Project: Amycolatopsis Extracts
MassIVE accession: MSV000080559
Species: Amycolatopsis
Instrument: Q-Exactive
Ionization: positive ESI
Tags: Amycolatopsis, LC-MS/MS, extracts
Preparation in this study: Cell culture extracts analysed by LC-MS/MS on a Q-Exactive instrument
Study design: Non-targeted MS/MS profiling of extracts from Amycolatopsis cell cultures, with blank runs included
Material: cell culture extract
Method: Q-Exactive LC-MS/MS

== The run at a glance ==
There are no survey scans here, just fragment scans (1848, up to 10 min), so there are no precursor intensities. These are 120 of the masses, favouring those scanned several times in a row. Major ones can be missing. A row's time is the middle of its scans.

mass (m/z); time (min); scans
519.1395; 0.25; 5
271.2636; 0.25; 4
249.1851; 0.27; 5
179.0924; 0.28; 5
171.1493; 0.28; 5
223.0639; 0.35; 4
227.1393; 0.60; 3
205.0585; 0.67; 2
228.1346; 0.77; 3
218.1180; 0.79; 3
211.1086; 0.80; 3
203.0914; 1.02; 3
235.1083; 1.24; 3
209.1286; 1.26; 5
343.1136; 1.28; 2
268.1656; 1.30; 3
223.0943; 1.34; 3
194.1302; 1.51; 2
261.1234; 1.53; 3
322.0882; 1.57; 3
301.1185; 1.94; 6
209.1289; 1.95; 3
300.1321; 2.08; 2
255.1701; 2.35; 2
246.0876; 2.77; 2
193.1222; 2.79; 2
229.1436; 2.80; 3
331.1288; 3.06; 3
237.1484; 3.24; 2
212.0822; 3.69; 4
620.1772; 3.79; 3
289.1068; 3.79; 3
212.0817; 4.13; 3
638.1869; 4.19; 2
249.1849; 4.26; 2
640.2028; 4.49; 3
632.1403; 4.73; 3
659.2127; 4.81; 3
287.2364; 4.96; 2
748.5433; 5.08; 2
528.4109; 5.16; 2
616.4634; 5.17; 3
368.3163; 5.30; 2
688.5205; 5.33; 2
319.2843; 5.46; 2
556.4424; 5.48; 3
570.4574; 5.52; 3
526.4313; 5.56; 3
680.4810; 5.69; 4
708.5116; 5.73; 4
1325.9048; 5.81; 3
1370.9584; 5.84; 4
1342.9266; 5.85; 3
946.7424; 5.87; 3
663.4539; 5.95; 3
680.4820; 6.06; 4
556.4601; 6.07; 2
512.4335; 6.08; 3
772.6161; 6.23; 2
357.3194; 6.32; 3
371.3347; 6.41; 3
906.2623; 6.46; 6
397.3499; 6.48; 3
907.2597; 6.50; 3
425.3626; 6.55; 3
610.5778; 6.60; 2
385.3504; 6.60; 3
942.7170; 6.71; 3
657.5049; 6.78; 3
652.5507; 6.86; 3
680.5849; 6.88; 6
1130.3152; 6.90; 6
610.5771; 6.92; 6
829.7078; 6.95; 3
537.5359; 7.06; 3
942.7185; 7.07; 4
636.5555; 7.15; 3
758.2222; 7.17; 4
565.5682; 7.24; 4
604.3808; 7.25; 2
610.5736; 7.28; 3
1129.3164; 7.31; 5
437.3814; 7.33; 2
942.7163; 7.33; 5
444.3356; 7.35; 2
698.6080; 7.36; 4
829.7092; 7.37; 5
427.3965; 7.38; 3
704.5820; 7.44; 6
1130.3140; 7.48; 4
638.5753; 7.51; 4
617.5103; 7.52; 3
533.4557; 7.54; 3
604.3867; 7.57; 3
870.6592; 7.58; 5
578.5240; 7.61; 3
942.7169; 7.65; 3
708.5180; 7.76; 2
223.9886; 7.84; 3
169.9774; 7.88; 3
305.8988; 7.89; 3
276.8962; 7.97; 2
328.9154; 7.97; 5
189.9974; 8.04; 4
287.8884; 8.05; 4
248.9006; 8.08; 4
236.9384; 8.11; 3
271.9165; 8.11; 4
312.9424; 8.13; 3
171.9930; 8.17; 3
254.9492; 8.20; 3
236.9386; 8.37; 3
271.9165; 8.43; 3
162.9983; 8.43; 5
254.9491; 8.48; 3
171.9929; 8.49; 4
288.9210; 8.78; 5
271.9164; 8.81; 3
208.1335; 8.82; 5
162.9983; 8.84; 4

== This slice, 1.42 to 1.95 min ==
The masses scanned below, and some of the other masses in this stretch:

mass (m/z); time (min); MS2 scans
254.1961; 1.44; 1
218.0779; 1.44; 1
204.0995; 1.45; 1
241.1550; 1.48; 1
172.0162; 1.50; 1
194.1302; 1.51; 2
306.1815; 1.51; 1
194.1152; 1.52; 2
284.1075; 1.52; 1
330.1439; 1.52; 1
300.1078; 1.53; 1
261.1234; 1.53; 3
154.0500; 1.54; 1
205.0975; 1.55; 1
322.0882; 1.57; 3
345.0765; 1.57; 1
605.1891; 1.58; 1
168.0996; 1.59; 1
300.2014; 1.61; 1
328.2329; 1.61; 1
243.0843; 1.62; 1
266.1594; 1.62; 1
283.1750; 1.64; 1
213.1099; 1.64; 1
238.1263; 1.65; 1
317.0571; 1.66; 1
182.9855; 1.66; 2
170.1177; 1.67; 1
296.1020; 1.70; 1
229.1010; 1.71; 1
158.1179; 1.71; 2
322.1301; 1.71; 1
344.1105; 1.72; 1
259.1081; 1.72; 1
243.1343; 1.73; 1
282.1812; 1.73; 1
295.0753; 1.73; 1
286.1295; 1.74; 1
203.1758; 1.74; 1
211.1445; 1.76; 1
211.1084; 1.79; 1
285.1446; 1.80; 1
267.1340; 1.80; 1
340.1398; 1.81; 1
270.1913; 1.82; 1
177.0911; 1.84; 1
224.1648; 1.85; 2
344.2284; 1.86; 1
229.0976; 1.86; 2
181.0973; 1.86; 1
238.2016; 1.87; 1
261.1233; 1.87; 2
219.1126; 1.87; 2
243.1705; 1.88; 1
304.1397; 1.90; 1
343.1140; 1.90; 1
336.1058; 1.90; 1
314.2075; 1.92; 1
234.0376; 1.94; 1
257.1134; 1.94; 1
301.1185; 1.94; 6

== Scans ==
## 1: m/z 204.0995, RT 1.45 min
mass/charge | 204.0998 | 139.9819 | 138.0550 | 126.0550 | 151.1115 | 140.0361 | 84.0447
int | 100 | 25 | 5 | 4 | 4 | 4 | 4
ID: The ion is C10H15NNaO2+. This ion alone may not settle the call.

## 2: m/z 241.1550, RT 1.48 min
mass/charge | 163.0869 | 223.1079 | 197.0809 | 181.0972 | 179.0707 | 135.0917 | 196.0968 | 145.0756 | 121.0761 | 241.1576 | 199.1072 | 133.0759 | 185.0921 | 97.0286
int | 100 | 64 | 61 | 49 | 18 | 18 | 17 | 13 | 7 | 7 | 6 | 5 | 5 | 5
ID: Ion formula probably C12H21N2O3+. This scan alone may not settle the call.
Structure candidates for C12H20N2O3 [M+H]+, most likely first: O=C(NC1(C(=O)O)CCCCC1)C1CCCN1 11%; none of these 89%
Assigned peaks: 241.1576 C12H21N2O3+ precursor; 199.1072 C9H15N2O3+ (loss of C3H6); 196.0968 C10H14NO3+ (loss of C2H7N); 185.0921 C8H13N2O3+ (loss of C4H8); 181.0972 C9H13N2O2+ (loss of C3H8O); 163.0869 C9H11N2O+; 145.0756 C9H9N2+; 135.0917 C8H11N2+ (loss of C4H10O3); 121.0761 C7H9N2+ (loss of C5H12O3); 97.0286 C5H5O2+ (loss of C7H16N2O)

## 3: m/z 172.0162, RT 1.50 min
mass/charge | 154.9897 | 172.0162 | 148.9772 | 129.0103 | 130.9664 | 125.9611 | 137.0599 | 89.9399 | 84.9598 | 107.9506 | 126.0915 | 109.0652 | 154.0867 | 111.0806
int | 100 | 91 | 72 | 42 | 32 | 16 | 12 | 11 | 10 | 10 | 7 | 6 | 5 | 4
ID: Ion formula probably C7H7ClNO2+.

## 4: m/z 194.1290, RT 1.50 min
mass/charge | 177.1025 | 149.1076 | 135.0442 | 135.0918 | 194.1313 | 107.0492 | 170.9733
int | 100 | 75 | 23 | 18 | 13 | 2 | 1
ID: Likely formula C10H15N3O ([M+H]+, ion C10H16N3O+).
Assigned peaks: 194.1313 C10H16N3O+ precursor; 177.1025 C10H13N2O+ (loss of NH3); 149.1076 C9H13N2+ (loss of CH3NO); 135.0918 C8H11N2+ (loss of C2H5NO)

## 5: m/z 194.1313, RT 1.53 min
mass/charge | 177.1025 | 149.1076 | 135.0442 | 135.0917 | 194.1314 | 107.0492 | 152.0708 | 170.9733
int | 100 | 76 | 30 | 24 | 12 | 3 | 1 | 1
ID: Formula: undetermined. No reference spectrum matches.

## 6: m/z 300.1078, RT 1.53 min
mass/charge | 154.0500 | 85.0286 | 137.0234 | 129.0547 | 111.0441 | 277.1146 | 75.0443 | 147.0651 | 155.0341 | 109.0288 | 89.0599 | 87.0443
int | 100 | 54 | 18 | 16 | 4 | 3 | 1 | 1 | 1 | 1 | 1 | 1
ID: Likely formula C13H17NO7 ([M+H]+, ion C13H18NO7+).
Assigned peaks: 154.0500 C7H8NO3+ (loss of C6H10O4); 137.0234 C7H5O3+ (loss of C6H13NO4); 129.0547 C6H9O3+ (loss of C7H9NO4); 111.0441 C6H7O2+ (loss of C7H11NO5); 85.0286 C4H5O2+

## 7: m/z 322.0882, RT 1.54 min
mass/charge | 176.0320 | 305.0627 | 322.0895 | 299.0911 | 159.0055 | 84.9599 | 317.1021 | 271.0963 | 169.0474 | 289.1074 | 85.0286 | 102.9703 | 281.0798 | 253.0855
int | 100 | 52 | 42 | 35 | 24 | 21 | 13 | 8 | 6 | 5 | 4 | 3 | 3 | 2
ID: Elutes with scan 6, and together they fit one molecule, C13H17NO7, as [M+H]+ there and [M+Na]+ here. The ion is then C13H17NNaO7+.
Assigned peaks: 322.0895 C13H17NNaO7+ precursor; 305.0627 C13H14NaO7+ (loss of NH3); 176.0320 C7H7NNaO3+ (loss of C6H10O4); 169.0474 C6H10NaO4+ (loss of C7H7NO3); 159.0055 C7H4NaO3+ (loss of C6H13NO4)

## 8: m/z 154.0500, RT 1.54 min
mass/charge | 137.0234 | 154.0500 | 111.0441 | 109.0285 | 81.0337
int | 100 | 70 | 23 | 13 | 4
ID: The ion is C7H8NO3+.
Assigned peaks: 154.0500 C7H8NO3+ precursor; 137.0234 C7H5O3+ (loss of NH3); 111.0441 C6H7O2+ (loss of HNCO); 109.0285 C6H5O2+ (loss of CH3NO)

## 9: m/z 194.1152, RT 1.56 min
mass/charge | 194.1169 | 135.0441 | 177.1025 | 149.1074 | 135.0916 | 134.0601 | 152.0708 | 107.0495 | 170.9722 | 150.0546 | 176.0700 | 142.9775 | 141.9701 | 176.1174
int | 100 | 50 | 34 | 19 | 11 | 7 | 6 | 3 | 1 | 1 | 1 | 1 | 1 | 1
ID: Low-mass fragments fit 149.1074 C9H13N2+, 135.0916 C8H11N2+. Formula: undetermined. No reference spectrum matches.

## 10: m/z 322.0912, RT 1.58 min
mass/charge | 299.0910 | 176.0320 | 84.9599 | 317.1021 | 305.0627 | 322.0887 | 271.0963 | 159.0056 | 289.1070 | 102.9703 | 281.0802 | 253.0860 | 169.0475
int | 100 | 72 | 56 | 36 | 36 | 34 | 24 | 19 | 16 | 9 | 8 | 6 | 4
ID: Elutes with scan 6, and the two masses fit one molecule, C13H17NO7, as [M+H]+ there and [M+Na]+ here. So this ion is probably C13H17NNaO7+.

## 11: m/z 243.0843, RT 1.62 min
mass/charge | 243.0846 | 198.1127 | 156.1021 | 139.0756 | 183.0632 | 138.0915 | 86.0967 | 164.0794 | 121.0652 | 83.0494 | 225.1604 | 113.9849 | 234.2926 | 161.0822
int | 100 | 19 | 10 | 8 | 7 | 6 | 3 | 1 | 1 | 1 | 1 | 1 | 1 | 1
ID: Precursor loses C2H4O2 to 183.0632. Formula: undetermined. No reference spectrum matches.

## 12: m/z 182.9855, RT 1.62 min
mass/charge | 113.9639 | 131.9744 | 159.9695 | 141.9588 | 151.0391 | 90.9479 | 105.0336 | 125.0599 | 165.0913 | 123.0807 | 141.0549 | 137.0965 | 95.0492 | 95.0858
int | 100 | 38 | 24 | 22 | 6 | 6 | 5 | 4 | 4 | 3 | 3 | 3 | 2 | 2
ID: Reads as inorganic or metal-containing ion. This scan alone may not settle the call.

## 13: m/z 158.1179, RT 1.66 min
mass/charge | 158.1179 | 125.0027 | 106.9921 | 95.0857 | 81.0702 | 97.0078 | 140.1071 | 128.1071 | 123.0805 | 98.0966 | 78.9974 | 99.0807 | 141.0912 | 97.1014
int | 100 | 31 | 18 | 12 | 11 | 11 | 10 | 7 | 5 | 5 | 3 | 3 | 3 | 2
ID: The ion is C8H16NO2+.

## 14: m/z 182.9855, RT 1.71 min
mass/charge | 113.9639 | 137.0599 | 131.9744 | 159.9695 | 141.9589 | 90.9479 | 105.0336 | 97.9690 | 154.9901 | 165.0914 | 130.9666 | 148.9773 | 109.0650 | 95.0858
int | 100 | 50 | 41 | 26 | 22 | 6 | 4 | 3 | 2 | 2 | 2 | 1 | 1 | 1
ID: Reads as inorganic or metal-containing ion. This scan alone may not settle the call.

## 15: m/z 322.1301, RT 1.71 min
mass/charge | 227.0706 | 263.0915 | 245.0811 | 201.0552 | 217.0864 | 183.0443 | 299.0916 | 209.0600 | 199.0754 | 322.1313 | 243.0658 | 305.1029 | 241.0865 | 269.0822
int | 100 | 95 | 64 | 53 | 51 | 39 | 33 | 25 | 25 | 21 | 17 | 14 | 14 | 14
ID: Ion formula probably C16H20NO6+.
Assigned peaks: 322.1313 C16H20NO6+ precursor; 305.1029 C16H17O6+ (loss of NH3); 269.0822 C16H13O4+ (loss of 2 H2O + NH3); 263.0915 C14H15O5+ (loss of C2H5NO); 245.0811 C14H13O4+ (loss of C2H7NO2); 243.0658 C14H11O4+; 241.0865 C15H13O3+; 227.0706 C14H11O3+; 217.0864 C13H13O3+ (loss of C3H7NO3); 209.0600 C14H9O2+; 201.0552 C12H9O3+ (loss of C4H11NO3); 199.0754 C13H11O2+ (loss of C3H9NO4)

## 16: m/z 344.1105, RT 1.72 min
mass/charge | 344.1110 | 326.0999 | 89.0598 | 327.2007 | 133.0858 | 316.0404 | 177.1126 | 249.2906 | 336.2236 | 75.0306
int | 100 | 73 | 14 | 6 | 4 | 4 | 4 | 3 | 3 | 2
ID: Ion formula probably C16H19NNaO6+. This ion alone may not settle the call.
Assigned peaks: 344.1110 C16H19NNaO6+ precursor; 326.0999 C16H17NNaO5+ (loss of H2O); 133.0858 C6H13O3+; 89.0598 C4H9O2+

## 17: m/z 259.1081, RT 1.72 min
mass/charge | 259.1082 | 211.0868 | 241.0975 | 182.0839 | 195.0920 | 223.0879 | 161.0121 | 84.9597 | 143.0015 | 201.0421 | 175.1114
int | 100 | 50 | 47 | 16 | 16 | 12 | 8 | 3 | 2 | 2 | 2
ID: Likely formula C14H14N2O3 ([M+H]+, ion C14H15N2O3+).
Assigned peaks: 259.1082 C14H15N2O3+ precursor; 241.0975 C14H13N2O2+ (loss of H2O); 223.0879 C14H11N2O+ (loss of 2 H2O); 211.0868 C13H11N2O+ (loss of CH4O2); 195.0920 C13H11N2+ (loss of CH2O2 + H2O); 182.0839 C12H10N2+•

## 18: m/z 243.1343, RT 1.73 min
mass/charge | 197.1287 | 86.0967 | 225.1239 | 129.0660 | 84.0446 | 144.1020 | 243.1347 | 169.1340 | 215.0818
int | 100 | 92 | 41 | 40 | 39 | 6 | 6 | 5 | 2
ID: Likely formula C11H18N2O4 ([M+H]+, ion C11H19N2O4+).
Structure candidates for C11H18N2O4 [M+H]+, most likely first: 3-(5-butan-2-yl-3,6-dioxopiperazin-2-yl)propanoic acid, CCC(C)C1NC(=O)C(CCC(=O)O)NC1=O 7%; PyroglutamylIsoleucine, CCC(C)C(NC(=O)C1CCC(=O)N1)C(=O)O 6%; Pyroglutamylleucine, CC(C)CC(NC(=O)C1CCC(=O)N1)C(=O)O 5%; none of these 82%
Assigned peaks: 243.1347 C11H19N2O4+ precursor; 225.1239 C11H17N2O3+ (loss of H2O); 197.1287 C10H17N2O2+ (loss of CH2O2); 169.1340 C9H17N2O+ (loss of C2H2O3); 144.1020 C7H14NO2+ (loss of C4H5NO2); 129.0660 C5H9N2O2+ (loss of C6H10O2); 86.0967 C5H12N+ (loss of C6H7NO4); 84.0446 C4H6NO+ (loss of C7H13NO3)

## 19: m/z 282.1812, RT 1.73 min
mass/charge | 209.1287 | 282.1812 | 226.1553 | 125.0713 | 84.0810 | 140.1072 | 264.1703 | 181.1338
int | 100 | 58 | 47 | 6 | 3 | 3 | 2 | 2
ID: Likely formula C14H23N3O3 ([M+H]+, ion C14H24N3O3+).
Assigned peaks: 282.1812 C14H24N3O3+ precursor; 226.1553 C11H20N3O2+ (loss of C3H4O); 209.1287 C11H17N2O2+ (loss of C3H7NO); 125.0713 C6H9N2O+ (loss of C8H15NO2)

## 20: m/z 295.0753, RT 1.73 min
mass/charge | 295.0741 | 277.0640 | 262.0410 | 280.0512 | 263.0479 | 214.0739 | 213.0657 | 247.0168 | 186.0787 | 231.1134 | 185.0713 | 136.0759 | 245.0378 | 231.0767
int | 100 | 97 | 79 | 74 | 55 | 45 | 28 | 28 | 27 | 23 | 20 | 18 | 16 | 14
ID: Precursor loses H2O to 277.0640, CH4O to 263.0479. Formula candidates: C13H15N2O4S+ 0.60. Top candidate: [M+H]+ of C13H14N2O4S. If C13H15N2O4S+: peaks explained: 277.0640 C13H13N2O3S+, 263.0479 C12H11N2O3S+, 247.0168 C11H7N2O3S+, 245.0378 C12H9N2O2S+, 231.1134 C13H15N2O2+, 231.0767 C12H11N2O3+, 213.0657 C12H9N2O2+, 185.0713 C11H9N2O+, 136.0759 C8H10NO+. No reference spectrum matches.

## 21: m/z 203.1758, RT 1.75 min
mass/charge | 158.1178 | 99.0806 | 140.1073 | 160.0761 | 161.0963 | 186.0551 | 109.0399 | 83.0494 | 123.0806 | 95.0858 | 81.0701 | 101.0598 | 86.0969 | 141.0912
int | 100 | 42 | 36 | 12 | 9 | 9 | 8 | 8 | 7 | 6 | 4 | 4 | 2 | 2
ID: Ion formula probably C10H23N2O2+.
Structure candidates for C10H19NO2 [M+NH4]+, most likely first: Atagabalin, CC1CC(CN)(CC(=O)O)CC1C 20%; none of these 80%
Assigned peaks: 158.1178 C8H16NO2+ (loss of C2H7N); 140.1073 C8H14NO+; 99.0806 C6H11O+ (loss of C4H12N2O); 95.0858 C7H11+; 83.0494 C5H7O+

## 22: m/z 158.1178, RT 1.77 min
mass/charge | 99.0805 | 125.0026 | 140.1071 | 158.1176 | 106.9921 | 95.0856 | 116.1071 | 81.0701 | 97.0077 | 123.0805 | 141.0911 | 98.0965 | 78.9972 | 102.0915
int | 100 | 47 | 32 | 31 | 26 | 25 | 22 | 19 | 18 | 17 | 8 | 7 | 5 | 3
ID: The ion is C8H16NO2+.
Assigned peaks: 158.1176 C8H16NO2+ precursor; 141.0911 C8H13O2+ (loss of NH3); 140.1071 C8H14NO+ (loss of H2O); 123.0805 C8H11O+ (loss of H2O + NH3); 116.1071 C6H14NO+ (loss of C2H2O); 99.0805 C6H11O+ (loss of C2H5NO); 98.0965 C6H12N+ (loss of C2H4O2); 95.0856 C7H11+ (loss of CH5NO2); 81.0701 C6H9+ (loss of C2H7NO2)

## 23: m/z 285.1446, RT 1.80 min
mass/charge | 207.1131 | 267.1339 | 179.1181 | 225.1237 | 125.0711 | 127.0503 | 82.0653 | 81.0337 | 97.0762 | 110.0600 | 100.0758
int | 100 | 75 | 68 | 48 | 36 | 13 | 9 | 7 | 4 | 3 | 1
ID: Likely formula C13H20N2O5 ([M+H]+, ion C13H21N2O5+). Likely class: Carboxylic acids and derivatives.
Assigned peaks: 267.1339 C13H19N2O4+ (loss of H2O); 225.1237 C11H17N2O3+ (loss of C2H4O2); 207.1131 C11H15N2O2+ (loss of C2H6O3); 179.1181 C10H15N2O+ (loss of C3H6O4); 127.0503 C5H7N2O2+ (loss of C8H14O3); 125.0711 C6H9N2O+ (loss of C7H12O4); 82.0653 C5H8N+; 81.0337 C5H5O+

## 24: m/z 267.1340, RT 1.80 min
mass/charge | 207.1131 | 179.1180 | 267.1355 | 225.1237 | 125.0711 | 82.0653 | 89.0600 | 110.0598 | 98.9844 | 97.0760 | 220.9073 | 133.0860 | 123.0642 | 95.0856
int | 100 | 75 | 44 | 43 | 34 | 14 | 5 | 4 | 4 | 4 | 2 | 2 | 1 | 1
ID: Elutes with scan 23, and together they fit one molecule, C13H20N2O5, as [M+H]+ there and [M+H-H2O]+ here. So this ion is probably C13H19N2O4+.
Assigned peaks: 267.1355 C13H19N2O4+ precursor; 225.1237 C11H17N2O3+ (loss of C2H2O); 207.1131 C11H15N2O2+ (loss of C2H4O2); 179.1180 C10H15N2O+ (loss of C3H4O3); 125.0711 C6H9N2O+ (loss of C7H10O3); 89.0600 C4H9O2+ (loss of C9H10N2O2); 82.0653 C5H8N+ (loss of C8H11NO4)

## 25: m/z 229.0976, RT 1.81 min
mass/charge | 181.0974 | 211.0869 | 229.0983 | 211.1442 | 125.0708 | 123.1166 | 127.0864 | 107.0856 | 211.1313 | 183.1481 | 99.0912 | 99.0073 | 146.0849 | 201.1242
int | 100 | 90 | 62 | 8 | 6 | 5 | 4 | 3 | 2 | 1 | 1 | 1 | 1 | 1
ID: Likely formula C13H12N2O2 ([M+H]+, ion C13H13N2O2+).

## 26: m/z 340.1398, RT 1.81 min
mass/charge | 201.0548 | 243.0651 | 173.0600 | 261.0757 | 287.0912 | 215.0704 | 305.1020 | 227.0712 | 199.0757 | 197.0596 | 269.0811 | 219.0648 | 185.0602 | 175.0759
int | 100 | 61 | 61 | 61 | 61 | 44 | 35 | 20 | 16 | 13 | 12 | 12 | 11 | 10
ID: Ion formula probably C16H22NO7+.
Structure candidates for C16H18O7 [M+NH4]+, most likely first: Luisol A, CC1OC2CC(=O)OC3(C2)C(O)c2cccc(O)c2C(O)C13O 19%; none of these 81%
Assigned peaks: 305.1020 C16H17O6+ (loss of H2O + NH3); 287.0912 C16H15O5+ (loss of 2 H2O + NH3); 269.0811 C16H13O4+; 261.0757 C14H13O5+; 243.0651 C14H11O4+; 227.0712 C14H11O3+; 219.0648 C12H11O4+ (loss of C4H11NO3); 215.0704 C13H11O3+; 199.0757 C13H11O2+; 197.0596 C13H9O2+; 185.0602 C12H9O2+; 175.0759 C11H11O2+ (loss of C5H11NO5); 173.0600 C11H9O2+ (loss of C5H13NO5)

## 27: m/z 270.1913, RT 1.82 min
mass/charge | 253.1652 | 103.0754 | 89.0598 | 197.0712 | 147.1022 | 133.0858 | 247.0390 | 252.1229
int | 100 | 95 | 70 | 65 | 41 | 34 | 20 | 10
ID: C11H24O6, seen as [M+NH4]+; assigned to 2,5,8,11,14-Pentaoxahexadecan-16-ol, COCCOCCOCCOCCOCCO.
Structure candidates for C11H24O6 [M+NH4]+, most likely first: 2,5,8,11,14-Pentaoxahexadecan-16-ol, COCCOCCOCCOCCOCCO 92%; none of these 8%
Assigned peaks: 253.1652 C11H25O6+ (loss of NH3); 147.1022 C7H15O3+ (*CCOCCOCCOC); 133.0858 C6H13O3+; 103.0754 C5H11O2+ (*CCOCCOC); 89.0598 C4H9O2+

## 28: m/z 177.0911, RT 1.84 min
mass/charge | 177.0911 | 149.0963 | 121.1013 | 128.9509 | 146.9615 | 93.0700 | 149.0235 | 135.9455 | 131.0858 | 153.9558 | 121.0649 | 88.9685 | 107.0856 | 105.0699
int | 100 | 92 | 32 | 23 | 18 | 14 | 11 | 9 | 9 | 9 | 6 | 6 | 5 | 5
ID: The ion is C11H13O2+.
Assigned peaks: 177.0911 C11H13O2+ precursor; 149.0963 C10H13O+ (loss of CO); 131.0858 C10H11+ (loss of CH2O2); 121.1013 C9H13+ (loss of C2O2); 121.0649 C8H9O+ (loss of C3H4O); 107.0856 C8H11+ (loss of C3H2O2); 105.0699 C8H9+ (loss of C3H4O2); 93.0700 C7H9+ (loss of C4H4O2)

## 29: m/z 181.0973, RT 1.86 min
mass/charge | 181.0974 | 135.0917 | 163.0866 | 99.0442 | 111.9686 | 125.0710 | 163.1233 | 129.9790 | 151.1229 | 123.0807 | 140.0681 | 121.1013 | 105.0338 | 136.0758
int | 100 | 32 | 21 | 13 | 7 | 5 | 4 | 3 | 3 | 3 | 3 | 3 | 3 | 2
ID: The ion is C9H13N2O2+.
Assigned peaks: 181.0974 C9H13N2O2+ precursor; 163.0866 C9H11N2O+ (loss of H2O); 136.0758 C8H10NO+ (loss of CH3NO); 135.0917 C8H11N2+ (loss of CH2O2); 125.0710 C6H9N2O+ (loss of C3H4O); 123.0807 C8H11O+ (loss of CH2N2O); 105.0338 C7H5O+ (loss of C2H8N2O); 99.0442 C5H7O2+ (loss of C4H6N2)

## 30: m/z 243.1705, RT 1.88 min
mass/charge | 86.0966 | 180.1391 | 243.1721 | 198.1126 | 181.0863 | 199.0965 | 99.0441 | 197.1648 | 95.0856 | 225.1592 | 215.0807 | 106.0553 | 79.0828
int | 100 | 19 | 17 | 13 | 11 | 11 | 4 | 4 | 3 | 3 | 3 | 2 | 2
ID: Likely formula C12H22N2O3 ([M+H]+, ion C12H23N2O3+).
Assigned peaks: 243.1721 C12H23N2O3+ precursor; 198.1126 C10H16NO3+ (loss of C2H7N); 180.1391 C11H18NO+ (loss of CH5NO2); 86.0966 C5H12N+ (loss of C7H11NO3)

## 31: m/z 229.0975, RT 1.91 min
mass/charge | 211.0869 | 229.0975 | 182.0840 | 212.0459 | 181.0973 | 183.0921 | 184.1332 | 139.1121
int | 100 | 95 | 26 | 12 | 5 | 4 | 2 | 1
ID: Likely formula C13H12N2O2 ([M+H]+, ion C13H13N2O2+).
Structure candidates for C13H12N2O2 [M+H]+, most likely first: 2-(2-aminoanilino)benzoic acid, Nc1ccccc1Nc1ccccc1C(=O)O 18%; 1-(9H-pyrido[3,4-b]indol-1-yl)ethane-1,2-diol, OCC(O)c1nccc2c1[nH]c1ccccc12 9%; 9-amino-1,2-dihydroacridine-1,2-diol, Nc1c2c(nc3ccccc13)C=CC(O)C2O 9%; none of these 64%
Assigned peaks: 229.0975 C13H13N2O2+ precursor; 211.0869 C13H11N2O+ (loss of H2O); 183.0921 C12H11N2+ (loss of CH2O2); 182.0840 C12H10N2+•

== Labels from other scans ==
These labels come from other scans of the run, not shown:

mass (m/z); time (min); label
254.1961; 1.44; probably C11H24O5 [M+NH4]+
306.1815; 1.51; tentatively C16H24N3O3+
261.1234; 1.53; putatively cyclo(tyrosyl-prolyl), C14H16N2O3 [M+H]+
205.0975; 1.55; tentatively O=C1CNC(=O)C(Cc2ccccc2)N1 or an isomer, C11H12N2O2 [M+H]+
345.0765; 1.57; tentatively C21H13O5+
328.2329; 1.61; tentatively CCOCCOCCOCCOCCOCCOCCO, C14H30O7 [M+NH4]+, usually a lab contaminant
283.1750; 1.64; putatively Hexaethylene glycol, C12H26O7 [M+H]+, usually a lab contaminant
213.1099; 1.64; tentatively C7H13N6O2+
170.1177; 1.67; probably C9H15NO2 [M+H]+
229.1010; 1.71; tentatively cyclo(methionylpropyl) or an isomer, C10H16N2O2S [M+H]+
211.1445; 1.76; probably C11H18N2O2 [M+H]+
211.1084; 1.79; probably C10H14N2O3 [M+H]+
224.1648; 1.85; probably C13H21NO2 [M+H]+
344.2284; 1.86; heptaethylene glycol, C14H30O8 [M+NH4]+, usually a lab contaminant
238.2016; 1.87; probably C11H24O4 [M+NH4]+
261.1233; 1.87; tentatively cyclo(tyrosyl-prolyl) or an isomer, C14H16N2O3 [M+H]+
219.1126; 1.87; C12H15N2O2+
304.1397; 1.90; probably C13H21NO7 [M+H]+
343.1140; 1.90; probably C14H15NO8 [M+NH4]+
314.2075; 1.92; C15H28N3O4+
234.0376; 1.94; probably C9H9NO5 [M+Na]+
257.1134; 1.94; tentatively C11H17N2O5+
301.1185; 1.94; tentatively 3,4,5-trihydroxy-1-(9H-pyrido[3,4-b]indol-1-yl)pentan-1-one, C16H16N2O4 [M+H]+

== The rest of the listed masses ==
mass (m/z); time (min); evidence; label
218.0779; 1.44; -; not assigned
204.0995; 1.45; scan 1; probably C10H15NNaO2+
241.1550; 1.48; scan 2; tentatively C12H21N2O3+
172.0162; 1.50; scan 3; tentatively C7H7ClNO2+
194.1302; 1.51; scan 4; probably C10H15N3O [M+H]+
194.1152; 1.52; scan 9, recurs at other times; not assigned (perhaps background, or a peak's tail)
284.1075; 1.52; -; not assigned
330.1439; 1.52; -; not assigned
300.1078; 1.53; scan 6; probably C13H17NO7 [M+H]+
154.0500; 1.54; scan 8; C7H8NO3+
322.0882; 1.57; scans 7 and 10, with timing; probably [M+Na]+ of the molecule that gives 300.1078 (C13H17NO7)
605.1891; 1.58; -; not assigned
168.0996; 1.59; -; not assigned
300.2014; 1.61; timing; probably [M+NH4]+ of the molecule that gives 283.1750 (putatively Hexaethylene glycol), usually a lab contaminant
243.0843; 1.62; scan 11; not assigned
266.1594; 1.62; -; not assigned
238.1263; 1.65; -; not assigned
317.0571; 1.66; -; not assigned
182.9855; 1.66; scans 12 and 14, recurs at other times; probably an inorganic or metal-containing ion (perhaps background, or a peak's tail)
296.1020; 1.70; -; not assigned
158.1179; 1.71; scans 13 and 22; probably C8H16NO2+
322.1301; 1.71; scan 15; tentatively C16H20NO6+
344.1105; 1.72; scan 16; tentatively C16H19NNaO6+
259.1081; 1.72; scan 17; probably C14H14N2O3 [M+H]+
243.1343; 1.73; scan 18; probably C11H18N2O4 [M+H]+
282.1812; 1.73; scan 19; probably C14H23N3O3 [M+H]+
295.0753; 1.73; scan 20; not assigned
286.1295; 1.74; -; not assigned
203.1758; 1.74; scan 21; tentatively C10H23N2O2+
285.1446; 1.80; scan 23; probably C13H20N2O5 [M+H]+
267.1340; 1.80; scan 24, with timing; probably [M+H-H2O]+ of the molecule that gives 285.1446 (C13H20N2O5)
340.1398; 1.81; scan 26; tentatively C16H22NO7+
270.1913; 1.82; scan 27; 2,5,8,11,14-Pentaoxahexadecan-16-ol, C11H24O6 [M+NH4]+, usually a lab contaminant
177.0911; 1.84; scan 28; C11H13O2+
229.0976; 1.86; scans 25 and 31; probably C13H12N2O2 [M+H]+
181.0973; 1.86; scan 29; C9H13N2O2+
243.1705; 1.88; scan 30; probably C12H22N2O3 [M+H]+
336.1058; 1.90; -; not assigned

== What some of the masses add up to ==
- At 1.53 min, 2 masses probably come from one molecule, C13H17NO7: 300.1078 [M+H]+ and 322.0882 [M+Na]+.
- At 1.64 min, 2 masses probably come from one molecule, putatively Hexaethylene glycol (C12H26O7), usually a lab contaminant: 283.1750 [M+H]+ and 300.2014 [M+NH4]+.
- At 1.80 min, 2 masses probably come from one molecule, C13H20N2O5: 285.1446 [M+H]+ and 267.1340 [M+H-H2O]+.